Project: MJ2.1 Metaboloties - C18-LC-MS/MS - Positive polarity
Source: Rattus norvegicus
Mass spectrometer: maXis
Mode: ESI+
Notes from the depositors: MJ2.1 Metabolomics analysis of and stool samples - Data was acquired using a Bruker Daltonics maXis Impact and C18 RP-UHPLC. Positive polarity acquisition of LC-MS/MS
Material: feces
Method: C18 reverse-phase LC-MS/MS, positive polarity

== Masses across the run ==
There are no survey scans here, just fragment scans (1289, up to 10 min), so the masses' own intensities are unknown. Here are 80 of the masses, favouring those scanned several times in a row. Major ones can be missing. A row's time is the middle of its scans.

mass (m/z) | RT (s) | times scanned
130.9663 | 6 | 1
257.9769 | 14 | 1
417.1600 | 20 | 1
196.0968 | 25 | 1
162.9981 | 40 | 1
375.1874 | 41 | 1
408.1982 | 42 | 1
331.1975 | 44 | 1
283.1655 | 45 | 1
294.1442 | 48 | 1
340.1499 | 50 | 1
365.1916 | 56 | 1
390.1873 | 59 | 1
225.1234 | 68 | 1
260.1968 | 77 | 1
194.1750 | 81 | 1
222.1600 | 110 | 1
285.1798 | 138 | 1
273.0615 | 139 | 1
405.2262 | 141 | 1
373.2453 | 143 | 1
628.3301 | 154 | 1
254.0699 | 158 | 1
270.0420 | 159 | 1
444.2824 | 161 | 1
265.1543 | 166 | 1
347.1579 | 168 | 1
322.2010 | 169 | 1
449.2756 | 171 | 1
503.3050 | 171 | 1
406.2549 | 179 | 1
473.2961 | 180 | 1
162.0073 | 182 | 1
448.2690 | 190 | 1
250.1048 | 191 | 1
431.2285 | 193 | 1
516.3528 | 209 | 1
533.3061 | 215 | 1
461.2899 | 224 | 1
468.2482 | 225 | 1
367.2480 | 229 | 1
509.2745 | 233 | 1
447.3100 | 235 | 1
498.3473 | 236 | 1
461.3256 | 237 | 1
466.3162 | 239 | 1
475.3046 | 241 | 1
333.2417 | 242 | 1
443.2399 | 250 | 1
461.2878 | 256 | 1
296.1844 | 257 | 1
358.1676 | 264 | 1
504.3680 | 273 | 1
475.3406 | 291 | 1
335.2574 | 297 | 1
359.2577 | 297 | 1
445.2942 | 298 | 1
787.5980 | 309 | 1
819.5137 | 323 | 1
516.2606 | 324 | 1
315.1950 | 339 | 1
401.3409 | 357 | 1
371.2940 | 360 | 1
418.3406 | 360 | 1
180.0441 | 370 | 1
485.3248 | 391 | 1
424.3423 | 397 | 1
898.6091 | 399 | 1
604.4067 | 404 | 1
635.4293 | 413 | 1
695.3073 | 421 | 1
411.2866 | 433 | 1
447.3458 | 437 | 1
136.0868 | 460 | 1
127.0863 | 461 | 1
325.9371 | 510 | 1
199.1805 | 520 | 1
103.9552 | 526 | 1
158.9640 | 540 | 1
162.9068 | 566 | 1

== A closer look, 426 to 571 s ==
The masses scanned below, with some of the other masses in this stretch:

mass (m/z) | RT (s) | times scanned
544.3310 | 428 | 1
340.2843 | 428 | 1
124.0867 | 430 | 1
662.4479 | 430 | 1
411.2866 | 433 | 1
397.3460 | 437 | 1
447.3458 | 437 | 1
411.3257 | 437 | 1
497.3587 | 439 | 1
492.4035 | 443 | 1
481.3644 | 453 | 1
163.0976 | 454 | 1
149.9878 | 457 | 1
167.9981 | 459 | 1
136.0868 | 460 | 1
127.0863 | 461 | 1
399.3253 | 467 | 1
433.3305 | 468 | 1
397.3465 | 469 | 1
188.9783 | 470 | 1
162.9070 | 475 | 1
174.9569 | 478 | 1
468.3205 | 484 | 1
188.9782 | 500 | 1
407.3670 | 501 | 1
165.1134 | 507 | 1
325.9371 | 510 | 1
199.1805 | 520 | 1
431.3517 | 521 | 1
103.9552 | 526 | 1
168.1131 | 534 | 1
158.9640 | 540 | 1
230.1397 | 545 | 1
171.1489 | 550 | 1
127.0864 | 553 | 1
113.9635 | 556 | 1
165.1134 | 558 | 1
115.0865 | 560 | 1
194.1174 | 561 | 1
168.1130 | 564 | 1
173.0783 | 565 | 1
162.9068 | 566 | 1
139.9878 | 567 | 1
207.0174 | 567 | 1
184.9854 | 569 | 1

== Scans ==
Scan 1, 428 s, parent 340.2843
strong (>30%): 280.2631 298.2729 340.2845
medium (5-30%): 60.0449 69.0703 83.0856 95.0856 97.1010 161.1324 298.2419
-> The ion is C20H38NO3+. Estimated probability 1.00.
Peak formulas, by exact mass: 60.0449: C2H6NO+ | 69.0703: C5H9+ | 83.0856: C6H11+ | 95.0856: C7H11+ | 97.1010: C7H13+ | 161.1324: C12H17+ | 280.2631: C18H34NO+ | 298.2729: C18H36NO2+ | 340.2845: C20H38NO3+ (precursor)

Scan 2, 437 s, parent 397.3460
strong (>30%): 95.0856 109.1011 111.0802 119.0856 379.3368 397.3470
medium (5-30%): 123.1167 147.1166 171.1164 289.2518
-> The ion is C28H45O+. Estimated probability 1.00. Class: Steroids and steroid derivatives.
Peak formulas, by exact mass: 95.0856: C7H11+ | 109.1011: C8H13+ | 111.0802: C7H11O+ | 119.0856: C9H11+ | 123.1167: C9H15+ | 147.1166: C11H15+ | 171.1164: C13H15+ | 289.2518: C20H33O+ | 379.3368: C28H43+ | 397.3470: C28H45O+ (precursor)

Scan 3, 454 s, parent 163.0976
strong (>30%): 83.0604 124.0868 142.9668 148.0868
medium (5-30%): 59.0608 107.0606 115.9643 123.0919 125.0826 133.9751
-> Ion formula probably C8H11N4+. This scan alone may not settle the call. Estimated probability 0.71.
Peak formulas, by exact mass: 59.0608: C2H7N2+ | 83.0604: C4H7N2+ | 107.0606: C6H7N2+ | 123.0919: C7H11N2+ | 124.0868: C6H10N3+ | 125.0826: C5H9N4+

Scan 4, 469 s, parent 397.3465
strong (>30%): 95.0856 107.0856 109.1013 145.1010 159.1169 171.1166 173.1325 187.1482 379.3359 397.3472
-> The ion is C28H45O+. Estimated probability 1.00. Class: Steroids and steroid derivatives.
Peak formulas, by exact mass: 95.0856: C7H11+ | 107.0856: C8H11+ | 109.1013: C8H13+ | 145.1010: C11H13+ | 159.1169: C12H15+ | 171.1166: C13H15+ | 173.1325: C13H17+ | 187.1482: C14H19+ | 379.3359: C28H43+ | 397.3472: C28H45O+ (precursor)

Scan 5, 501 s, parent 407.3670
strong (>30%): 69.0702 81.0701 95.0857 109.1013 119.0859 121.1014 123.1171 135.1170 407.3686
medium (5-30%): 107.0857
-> The ion is C30H47+. Estimated probability 0.97.
Peak formulas, by exact mass: 69.0702: C5H9+ | 81.0701: C6H9+ | 95.0857: C7H11+ | 107.0857: C8H11+ | 109.1013: C8H13+ | 119.0859: C9H11+ | 121.1014: C9H13+ | 123.1171: C9H15+ | 135.1170: C10H15+ | 407.3686: C30H47+ (precursor)

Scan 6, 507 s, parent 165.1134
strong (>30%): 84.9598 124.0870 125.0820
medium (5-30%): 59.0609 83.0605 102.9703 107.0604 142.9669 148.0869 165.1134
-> Ion formula probably C8H13N4+. Estimated probability 0.86.
Peak formulas, by exact mass: 59.0609: C2H7N2+ | 83.0605: C4H7N2+ | 107.0604: C6H7N2+ | 124.0870: C6H10N3+ | 125.0820: C5H9N4+ | 148.0869: C8H10N3+ | 165.1134: C8H13N4+ (precursor)

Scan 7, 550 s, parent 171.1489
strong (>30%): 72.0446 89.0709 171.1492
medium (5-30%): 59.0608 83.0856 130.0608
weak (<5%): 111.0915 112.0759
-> Likely formula C9H18N2O ([M+H]+, ion C9H19N2O+). Estimated probability 0.90.
Structure candidates for C9H18N2O [M+H]+, most likely first: 3-Cyclohexyl-1,1-dimethylurea, CN(C)C(=O)NC1CCCCC1: 28% | other: 72%
Peak formulas, by exact mass: 59.0608: C2H7N2+ | 72.0446: C3H6NO+ | 83.0856: C6H11+ | 89.0709: C3H9N2O+ | 111.0915: C6H11N2+ | 112.0759: C6H10NO+ | 171.1492: C9H19N2O+ (precursor)

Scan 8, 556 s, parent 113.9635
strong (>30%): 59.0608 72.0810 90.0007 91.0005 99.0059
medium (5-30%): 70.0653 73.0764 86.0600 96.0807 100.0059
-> Unknown.

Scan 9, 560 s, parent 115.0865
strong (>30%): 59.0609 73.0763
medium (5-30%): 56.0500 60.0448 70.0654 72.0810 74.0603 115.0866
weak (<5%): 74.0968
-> Likely formula C5H10N2O ([M+H]+, ion C5H11N2O+). Estimated probability 0.90.
Structure candidates for C5H10N2O [M+H]+, most likely first: N-(1-aminopropylidene)acetamide, CCC(N)=NC(C)=O: 8% | N-ethanimidoyl-N-methylacetamide, CC(=N)N(C)C(C)=O: 5% | other: 87%
Peak formulas, by exact mass: 56.0500: C3H6N+ | 59.0609: C2H7N2+ | 60.0448: C2H6NO+ | 70.0654: C4H8N+ | 72.0810: C4H10N+ | 73.0763: C3H9N2+ | 74.0603: C3H8NO+ | 115.0866: C5H11N2O+ (precursor)

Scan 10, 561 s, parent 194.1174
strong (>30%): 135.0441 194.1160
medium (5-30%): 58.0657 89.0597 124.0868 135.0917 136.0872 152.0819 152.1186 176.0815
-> Precursor loses C3H9N to 135.0441. By mass alone: 135.0917 C8H11N2+, 124.0868 C6H10N3+, 89.0597 C4H9O2+, 58.0657 C3H8N+. Often a marker: 89.0597 (polyethylene glycol unit); isomers are possible. Candidate ion formulas, none certain: C11H16NO2+, score 0.38.

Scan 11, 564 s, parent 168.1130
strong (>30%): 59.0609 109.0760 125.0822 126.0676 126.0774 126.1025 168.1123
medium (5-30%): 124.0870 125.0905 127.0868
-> The ion is C8H14N3O+. Estimated probability 0.96.
Peak formulas, by exact mass: 59.0609: C2H7N2+ | 109.0760: C6H9N2+ | 124.0870: C6H10N3+ | 126.1025: C6H12N3+ | 127.0868: C6H11N2O+ | 168.1123: C8H14N3O+ (precursor)

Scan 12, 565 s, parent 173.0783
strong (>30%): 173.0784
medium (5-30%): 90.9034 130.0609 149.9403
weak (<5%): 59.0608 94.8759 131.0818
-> Likely inorganic or metal-containing ion. This scan alone may not settle the call. Estimated probability 0.78.

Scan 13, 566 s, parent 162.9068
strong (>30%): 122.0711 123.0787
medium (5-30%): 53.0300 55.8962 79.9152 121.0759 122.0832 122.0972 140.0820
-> Unknown.

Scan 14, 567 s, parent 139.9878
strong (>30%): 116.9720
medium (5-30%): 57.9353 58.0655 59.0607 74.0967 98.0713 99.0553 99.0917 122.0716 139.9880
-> Probably not a sample metabolite as such: nickel adduct ion, NiC4H6N2+. Estimated probability 0.60.

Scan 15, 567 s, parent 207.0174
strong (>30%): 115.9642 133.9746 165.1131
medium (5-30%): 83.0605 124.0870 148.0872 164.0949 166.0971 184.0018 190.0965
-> By mass alone: 83.0605 C4H7N2+.

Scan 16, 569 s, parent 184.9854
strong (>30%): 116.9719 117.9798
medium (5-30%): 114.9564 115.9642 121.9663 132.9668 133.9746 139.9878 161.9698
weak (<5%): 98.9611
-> Likely inorganic or metal-containing ion. Estimated probability 0.80.

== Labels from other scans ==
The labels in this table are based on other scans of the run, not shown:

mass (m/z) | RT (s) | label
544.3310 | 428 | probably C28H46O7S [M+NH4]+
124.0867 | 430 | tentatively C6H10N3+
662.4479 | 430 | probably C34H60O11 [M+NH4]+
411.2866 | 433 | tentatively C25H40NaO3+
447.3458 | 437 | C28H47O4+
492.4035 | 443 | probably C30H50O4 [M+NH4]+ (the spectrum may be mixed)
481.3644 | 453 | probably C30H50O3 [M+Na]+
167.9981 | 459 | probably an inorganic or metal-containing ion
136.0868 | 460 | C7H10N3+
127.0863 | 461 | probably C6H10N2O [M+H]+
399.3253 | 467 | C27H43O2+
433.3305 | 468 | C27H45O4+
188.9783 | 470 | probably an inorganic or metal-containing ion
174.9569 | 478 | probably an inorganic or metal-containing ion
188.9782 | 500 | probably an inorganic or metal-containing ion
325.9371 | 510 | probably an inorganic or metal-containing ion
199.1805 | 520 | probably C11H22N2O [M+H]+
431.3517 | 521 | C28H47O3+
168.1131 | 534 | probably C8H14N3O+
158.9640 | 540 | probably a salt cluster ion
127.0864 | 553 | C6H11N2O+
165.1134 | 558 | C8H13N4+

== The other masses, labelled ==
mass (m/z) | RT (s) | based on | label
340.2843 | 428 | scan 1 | C20H38NO3+
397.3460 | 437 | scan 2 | C28H45O+
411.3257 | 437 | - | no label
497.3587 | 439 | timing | probably [M+Na]+ of the molecule that gives 492.4035 (C30H50O4)
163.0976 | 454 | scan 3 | tentatively C8H11N4+
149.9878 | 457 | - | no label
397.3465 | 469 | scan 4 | C28H45O+
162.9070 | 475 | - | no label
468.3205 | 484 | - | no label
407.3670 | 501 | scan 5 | C30H47+
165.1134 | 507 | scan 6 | tentatively C8H13N4+
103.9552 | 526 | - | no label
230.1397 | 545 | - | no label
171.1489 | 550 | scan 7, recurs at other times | probably C9H18N2O [M+H]+ (perhaps background, or a peak's tail)
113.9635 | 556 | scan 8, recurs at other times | no label (perhaps background, or a peak's tail)
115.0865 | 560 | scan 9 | probably C5H10N2O [M+H]+
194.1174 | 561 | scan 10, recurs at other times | no label (perhaps background, or a peak's tail)
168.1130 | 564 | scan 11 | C8H14N3O+
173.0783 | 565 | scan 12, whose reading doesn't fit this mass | no label
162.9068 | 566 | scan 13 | no label
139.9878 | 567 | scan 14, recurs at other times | probably a nickel adduct ion (perhaps background, or a peak's tail)
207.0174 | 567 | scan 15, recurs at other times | no label (perhaps background, or a peak's tail)
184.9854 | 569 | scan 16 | probably an inorganic or metal-containing ion

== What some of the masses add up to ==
- At 443 s, 2 masses probably come from one molecule, C30H50O4: 492.4035 [M+NH4]+ and 497.3587 [M+Na]+.